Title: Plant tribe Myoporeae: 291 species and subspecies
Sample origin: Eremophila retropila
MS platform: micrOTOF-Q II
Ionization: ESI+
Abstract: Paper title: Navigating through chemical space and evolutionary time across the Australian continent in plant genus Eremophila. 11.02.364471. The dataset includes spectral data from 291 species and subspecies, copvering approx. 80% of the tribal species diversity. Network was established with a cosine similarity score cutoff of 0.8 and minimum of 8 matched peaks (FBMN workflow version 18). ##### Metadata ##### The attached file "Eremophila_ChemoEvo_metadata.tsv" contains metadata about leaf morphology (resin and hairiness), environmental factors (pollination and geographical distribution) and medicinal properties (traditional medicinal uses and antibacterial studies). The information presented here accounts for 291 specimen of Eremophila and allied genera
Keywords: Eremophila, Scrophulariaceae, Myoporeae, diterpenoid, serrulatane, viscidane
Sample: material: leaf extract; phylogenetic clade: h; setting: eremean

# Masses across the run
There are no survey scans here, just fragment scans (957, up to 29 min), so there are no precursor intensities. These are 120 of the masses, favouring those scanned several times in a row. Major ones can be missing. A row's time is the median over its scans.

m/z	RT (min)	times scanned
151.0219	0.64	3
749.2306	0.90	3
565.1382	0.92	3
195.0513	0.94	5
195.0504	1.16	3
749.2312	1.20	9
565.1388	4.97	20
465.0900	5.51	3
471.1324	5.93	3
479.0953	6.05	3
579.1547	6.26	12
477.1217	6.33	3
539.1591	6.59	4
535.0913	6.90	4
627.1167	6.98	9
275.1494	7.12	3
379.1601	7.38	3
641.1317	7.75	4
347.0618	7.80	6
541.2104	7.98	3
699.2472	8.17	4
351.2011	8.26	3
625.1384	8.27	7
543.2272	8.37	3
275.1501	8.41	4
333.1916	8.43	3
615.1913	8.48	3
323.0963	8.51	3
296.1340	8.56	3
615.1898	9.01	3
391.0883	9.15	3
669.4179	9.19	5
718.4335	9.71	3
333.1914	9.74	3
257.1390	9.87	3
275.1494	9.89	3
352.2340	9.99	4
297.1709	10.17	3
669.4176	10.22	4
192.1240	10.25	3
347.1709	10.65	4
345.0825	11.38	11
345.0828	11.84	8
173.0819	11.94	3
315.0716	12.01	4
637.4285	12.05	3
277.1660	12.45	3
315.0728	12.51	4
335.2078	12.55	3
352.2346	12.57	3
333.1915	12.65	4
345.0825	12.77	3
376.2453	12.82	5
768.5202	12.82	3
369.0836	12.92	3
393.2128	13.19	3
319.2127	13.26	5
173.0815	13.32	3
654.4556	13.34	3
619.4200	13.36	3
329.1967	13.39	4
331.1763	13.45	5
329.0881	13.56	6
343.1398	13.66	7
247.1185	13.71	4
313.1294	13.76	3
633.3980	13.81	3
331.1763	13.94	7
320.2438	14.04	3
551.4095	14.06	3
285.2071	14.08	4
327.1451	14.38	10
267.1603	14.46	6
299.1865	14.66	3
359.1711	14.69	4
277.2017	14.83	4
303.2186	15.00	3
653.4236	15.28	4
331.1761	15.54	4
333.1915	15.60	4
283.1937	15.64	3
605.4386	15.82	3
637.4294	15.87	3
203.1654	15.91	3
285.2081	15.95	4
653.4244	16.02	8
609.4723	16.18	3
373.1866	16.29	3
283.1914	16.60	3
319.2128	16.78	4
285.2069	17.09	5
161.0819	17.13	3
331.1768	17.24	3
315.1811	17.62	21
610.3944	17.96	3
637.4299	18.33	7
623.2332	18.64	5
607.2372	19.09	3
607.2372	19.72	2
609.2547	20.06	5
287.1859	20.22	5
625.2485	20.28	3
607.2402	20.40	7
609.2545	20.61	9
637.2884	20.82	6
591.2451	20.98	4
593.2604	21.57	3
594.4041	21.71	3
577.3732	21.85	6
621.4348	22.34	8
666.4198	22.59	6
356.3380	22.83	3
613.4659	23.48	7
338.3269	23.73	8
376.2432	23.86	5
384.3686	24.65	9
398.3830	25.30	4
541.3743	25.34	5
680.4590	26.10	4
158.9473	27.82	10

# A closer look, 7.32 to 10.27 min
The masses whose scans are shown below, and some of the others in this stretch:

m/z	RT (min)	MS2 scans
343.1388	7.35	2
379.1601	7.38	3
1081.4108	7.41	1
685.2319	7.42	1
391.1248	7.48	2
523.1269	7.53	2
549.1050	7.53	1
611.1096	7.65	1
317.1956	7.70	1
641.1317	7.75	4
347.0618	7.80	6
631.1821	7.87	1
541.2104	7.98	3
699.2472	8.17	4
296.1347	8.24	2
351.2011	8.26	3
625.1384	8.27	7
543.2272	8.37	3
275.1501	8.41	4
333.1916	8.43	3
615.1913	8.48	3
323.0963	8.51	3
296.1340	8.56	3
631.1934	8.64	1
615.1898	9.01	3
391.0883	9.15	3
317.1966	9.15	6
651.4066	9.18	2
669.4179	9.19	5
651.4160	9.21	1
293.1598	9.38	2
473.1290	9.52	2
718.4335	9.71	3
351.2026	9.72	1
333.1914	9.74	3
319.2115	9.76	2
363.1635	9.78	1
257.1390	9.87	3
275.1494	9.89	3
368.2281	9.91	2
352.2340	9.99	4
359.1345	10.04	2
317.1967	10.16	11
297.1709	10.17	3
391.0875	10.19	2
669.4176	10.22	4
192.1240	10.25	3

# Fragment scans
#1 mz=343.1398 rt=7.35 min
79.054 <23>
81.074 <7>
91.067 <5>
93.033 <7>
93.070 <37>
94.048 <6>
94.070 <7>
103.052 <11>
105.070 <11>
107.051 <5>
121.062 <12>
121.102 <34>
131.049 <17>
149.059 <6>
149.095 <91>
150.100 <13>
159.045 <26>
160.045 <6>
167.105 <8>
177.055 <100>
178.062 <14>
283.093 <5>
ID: Best ion formula, uncertain: C16H23O8+. A better scan would help confirm this.
Annotated peaks: 79.054 C6H7+; 93.033 C6H5O+; 93.070 C7H9+; 105.070 C8H9+; 107.051 C7H7O+; 121.102 C9H13+; 131.049 C9H7O+; 149.059 C9H9O2+; 149.095 C10H13O+; 159.045 C10H7O2+; 167.105 C10H15O2+; 177.055 C10H9O3+

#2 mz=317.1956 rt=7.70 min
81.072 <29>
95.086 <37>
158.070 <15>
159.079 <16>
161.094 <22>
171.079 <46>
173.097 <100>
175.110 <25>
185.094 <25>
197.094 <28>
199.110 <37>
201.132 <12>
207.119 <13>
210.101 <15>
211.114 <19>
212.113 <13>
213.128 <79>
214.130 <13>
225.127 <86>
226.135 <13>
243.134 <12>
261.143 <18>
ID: Likely calcium adduct ion: CaC15H33O4+.

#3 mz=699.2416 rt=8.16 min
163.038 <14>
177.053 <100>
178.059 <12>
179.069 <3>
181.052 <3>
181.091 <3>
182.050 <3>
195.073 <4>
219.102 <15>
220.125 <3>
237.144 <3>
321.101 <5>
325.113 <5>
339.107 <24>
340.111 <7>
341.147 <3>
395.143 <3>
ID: Best ion formula, uncertain: C32H43O17+.
Annotated peaks: 163.038 C9H7O3+; 177.053 C10H9O3+; 219.102 C13H15O3+; 321.101 C9H21O12+; 325.113 C12H21O10+; 339.107 C16H19O8+

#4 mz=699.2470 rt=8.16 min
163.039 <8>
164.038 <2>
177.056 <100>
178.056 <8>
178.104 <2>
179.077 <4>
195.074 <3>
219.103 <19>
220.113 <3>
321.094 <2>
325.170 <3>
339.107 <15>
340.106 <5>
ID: Best ion formula, uncertain: C32H43O17+.
Annotated peaks: 163.039 C9H7O3+; 177.056 C10H9O3+; 219.103 C13H15O3+; 339.107 C16H19O8+

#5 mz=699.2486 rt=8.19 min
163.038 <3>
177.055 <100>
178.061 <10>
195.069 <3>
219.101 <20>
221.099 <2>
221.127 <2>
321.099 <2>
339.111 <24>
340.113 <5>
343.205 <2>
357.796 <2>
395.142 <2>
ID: Best ion formula, uncertain: C32H43O17+.
Annotated peaks: 177.055 C10H9O3+; 219.101 C13H15O3+; 339.111 C16H19O8+

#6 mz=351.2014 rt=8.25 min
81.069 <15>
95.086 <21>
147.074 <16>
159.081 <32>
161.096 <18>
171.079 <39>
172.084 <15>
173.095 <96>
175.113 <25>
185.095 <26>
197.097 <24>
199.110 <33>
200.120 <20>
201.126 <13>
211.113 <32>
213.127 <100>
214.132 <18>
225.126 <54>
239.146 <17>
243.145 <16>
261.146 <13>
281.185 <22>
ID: Best ion formula, uncertain: C16H31O8+. This ion alone may not settle the call. Much of the strong signal is not assigned to this ion.

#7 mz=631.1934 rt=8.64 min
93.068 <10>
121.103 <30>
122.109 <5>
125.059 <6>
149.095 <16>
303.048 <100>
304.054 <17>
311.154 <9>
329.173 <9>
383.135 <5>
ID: [M+H]+ of C31H34O14; a weak lead is Cypellogin A, CC(C)(O)C1CC=C(C(=O)OCC2OC(Oc3c(-c4ccc(O)c(O)c4)oc4cc(O)cc(O)c4c3=O)C(O)C(O)C2O)CC1 or something close to it. Likely class: Flavonoids.
Annotated peaks: 93.068 C7H9+; 121.103 C9H13+; 125.059 C7H9O2+; 149.095 C10H13O+; 303.048 C15H11O7+; 329.173 C20H25O4+; 383.135 C18H23O9+

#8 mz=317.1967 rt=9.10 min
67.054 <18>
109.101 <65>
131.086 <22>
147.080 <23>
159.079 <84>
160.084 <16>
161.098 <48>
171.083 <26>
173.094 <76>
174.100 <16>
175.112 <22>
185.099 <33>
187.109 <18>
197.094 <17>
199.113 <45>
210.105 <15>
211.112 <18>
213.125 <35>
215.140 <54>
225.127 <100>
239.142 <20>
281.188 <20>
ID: Likely calcium adduct ion: CaC13H31N3O3+.

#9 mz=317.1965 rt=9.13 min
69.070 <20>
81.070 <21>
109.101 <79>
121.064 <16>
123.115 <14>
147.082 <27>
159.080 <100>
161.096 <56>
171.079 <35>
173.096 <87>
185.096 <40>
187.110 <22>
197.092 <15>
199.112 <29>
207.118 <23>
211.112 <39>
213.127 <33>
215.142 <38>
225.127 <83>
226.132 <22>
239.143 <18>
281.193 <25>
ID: Likely calcium adduct ion: CaC13H31N3O3+.

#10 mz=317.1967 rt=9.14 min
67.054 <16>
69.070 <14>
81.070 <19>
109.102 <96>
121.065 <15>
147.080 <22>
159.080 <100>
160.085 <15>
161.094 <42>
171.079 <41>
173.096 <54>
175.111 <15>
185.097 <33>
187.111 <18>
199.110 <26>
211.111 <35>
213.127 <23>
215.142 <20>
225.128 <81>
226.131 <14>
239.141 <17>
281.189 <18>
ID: Likely calcium adduct ion: CaC13H31N3O3+.

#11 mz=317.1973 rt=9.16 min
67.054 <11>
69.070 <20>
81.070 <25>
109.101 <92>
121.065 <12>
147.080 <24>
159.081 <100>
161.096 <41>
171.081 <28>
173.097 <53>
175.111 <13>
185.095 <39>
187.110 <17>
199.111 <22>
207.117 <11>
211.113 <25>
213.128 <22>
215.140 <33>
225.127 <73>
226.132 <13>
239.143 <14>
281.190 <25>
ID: Likely calcium adduct ion: CaC13H31N3O3+.

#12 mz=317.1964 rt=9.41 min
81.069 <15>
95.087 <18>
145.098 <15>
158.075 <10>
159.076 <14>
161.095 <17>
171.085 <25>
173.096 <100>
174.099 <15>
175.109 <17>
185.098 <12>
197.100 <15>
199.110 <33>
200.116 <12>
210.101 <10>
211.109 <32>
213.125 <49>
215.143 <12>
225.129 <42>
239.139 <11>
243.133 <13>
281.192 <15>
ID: Likely calcium adduct ion: CaC15H33O4+.

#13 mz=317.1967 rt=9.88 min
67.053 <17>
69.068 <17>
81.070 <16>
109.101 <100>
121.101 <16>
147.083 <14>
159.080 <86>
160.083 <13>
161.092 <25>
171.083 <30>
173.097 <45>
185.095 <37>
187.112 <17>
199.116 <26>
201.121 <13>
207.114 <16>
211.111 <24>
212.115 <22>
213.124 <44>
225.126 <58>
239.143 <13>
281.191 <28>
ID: Likely calcium adduct ion: CaC13H31N3O3+.

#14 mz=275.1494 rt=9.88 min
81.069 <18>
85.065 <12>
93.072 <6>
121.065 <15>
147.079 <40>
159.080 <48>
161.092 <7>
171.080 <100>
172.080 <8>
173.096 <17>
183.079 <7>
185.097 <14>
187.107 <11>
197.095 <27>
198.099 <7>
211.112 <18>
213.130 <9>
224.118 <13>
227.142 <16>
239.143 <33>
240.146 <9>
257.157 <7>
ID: Likely calcium adduct ion: CaC11H27N2OS+.

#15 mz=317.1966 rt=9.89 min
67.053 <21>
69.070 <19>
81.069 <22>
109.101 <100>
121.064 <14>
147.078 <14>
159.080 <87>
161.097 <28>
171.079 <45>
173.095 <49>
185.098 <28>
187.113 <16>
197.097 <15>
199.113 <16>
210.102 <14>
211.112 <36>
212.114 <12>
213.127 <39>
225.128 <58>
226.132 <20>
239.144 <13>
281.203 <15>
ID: Likely calcium adduct ion: CaC13H31N3O3+.

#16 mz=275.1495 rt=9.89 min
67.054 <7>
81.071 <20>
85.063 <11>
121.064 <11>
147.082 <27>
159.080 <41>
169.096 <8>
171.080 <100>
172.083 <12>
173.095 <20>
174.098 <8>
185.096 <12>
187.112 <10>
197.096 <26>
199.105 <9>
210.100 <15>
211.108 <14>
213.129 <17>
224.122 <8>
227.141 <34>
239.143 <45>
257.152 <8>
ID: Likely calcium adduct ion: CaC11H27N2OS+.

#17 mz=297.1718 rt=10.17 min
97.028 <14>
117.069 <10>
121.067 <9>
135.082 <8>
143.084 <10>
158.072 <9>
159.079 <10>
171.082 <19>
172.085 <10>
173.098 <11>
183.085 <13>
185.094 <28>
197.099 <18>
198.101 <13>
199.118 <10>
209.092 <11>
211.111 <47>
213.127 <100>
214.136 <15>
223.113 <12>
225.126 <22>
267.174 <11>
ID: Likely calcium adduct ion: CaC13H27N3O2+.

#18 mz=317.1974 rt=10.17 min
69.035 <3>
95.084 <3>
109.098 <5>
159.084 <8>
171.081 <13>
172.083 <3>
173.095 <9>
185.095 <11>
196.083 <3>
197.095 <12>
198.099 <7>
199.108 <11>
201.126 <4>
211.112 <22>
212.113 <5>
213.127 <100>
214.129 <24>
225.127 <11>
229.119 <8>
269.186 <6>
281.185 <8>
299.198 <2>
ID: Best ion formula, uncertain: C22H25N2+. A better scan would help confirm this. Much of the strong signal is not assigned to this ion.

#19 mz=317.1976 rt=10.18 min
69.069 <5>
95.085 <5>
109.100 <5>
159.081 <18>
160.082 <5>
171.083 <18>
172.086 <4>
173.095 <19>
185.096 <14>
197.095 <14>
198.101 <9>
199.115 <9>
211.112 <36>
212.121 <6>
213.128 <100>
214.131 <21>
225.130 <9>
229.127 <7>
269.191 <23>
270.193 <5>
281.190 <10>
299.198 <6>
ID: Best ion formula, uncertain: C22H25N2+. A better scan would help confirm this. Much of the strong signal is not assigned to this ion.

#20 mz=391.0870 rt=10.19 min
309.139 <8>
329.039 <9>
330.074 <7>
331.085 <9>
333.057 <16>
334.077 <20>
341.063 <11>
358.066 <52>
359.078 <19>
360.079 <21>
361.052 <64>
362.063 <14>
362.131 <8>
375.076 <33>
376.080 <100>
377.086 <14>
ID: Reads as metal adduct ion.

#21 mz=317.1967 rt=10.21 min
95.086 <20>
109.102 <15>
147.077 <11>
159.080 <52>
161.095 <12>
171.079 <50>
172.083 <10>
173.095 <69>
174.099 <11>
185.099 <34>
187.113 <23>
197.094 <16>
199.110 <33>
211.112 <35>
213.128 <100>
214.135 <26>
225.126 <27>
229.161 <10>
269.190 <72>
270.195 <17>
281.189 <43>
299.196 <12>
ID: Likely calcium adduct ion: CaC14H30N4Na+.

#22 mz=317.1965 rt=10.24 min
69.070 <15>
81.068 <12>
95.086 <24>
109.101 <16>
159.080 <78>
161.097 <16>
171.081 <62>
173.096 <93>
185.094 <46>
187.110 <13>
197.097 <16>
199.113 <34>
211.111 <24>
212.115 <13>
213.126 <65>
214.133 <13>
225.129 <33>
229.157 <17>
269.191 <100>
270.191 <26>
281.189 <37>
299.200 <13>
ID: Likely calcium adduct ion: CaC14H30N4Na+.

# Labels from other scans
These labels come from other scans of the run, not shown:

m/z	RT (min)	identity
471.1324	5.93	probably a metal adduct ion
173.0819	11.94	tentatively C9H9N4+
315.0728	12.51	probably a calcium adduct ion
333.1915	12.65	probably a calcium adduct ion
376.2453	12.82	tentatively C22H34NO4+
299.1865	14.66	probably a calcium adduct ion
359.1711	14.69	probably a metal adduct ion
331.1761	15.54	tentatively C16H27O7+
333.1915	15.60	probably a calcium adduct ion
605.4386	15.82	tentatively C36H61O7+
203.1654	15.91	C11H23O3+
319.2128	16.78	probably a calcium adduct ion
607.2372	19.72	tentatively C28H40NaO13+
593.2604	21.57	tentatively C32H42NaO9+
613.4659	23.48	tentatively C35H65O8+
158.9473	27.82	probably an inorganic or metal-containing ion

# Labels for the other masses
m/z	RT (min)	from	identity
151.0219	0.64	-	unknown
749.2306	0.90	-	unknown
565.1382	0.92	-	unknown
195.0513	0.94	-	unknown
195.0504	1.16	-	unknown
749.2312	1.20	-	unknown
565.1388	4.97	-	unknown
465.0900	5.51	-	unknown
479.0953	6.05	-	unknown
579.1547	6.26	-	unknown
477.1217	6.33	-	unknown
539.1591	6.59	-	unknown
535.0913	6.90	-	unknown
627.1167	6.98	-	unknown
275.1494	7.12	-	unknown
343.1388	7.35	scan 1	tentatively C16H23O8+
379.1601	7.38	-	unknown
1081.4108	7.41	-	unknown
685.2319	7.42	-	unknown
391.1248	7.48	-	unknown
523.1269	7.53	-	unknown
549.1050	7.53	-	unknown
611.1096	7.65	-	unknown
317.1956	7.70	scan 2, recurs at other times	probably a calcium adduct ion (perhaps background, or a peak's tail)
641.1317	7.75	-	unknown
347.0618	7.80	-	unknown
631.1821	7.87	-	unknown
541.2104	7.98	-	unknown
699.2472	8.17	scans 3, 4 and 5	tentatively C32H43O17+
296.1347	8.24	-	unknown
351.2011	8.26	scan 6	tentatively C16H31O8+ (the spectrum may be mixed)
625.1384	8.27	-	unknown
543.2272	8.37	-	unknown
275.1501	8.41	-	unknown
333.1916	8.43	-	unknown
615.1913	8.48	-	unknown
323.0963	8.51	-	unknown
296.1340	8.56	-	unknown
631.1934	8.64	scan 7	tentatively Cypellogin A or an isomer, C31H34O14 [M+H]+
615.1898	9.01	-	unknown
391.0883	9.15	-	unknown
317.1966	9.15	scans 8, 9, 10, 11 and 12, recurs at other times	probably a calcium adduct ion (perhaps background, or a peak's tail)
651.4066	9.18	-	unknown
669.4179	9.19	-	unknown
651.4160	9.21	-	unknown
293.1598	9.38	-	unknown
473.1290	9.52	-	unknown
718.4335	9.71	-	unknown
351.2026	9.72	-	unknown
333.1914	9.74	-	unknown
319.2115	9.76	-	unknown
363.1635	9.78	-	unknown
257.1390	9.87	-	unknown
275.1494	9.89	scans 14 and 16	probably a calcium adduct ion
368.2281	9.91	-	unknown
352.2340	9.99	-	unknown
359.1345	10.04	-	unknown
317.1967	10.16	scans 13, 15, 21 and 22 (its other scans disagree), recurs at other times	probably a calcium adduct ion (perhaps background, or a peak's tail)
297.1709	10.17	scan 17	probably a calcium adduct ion
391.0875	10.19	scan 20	probably a metal adduct ion
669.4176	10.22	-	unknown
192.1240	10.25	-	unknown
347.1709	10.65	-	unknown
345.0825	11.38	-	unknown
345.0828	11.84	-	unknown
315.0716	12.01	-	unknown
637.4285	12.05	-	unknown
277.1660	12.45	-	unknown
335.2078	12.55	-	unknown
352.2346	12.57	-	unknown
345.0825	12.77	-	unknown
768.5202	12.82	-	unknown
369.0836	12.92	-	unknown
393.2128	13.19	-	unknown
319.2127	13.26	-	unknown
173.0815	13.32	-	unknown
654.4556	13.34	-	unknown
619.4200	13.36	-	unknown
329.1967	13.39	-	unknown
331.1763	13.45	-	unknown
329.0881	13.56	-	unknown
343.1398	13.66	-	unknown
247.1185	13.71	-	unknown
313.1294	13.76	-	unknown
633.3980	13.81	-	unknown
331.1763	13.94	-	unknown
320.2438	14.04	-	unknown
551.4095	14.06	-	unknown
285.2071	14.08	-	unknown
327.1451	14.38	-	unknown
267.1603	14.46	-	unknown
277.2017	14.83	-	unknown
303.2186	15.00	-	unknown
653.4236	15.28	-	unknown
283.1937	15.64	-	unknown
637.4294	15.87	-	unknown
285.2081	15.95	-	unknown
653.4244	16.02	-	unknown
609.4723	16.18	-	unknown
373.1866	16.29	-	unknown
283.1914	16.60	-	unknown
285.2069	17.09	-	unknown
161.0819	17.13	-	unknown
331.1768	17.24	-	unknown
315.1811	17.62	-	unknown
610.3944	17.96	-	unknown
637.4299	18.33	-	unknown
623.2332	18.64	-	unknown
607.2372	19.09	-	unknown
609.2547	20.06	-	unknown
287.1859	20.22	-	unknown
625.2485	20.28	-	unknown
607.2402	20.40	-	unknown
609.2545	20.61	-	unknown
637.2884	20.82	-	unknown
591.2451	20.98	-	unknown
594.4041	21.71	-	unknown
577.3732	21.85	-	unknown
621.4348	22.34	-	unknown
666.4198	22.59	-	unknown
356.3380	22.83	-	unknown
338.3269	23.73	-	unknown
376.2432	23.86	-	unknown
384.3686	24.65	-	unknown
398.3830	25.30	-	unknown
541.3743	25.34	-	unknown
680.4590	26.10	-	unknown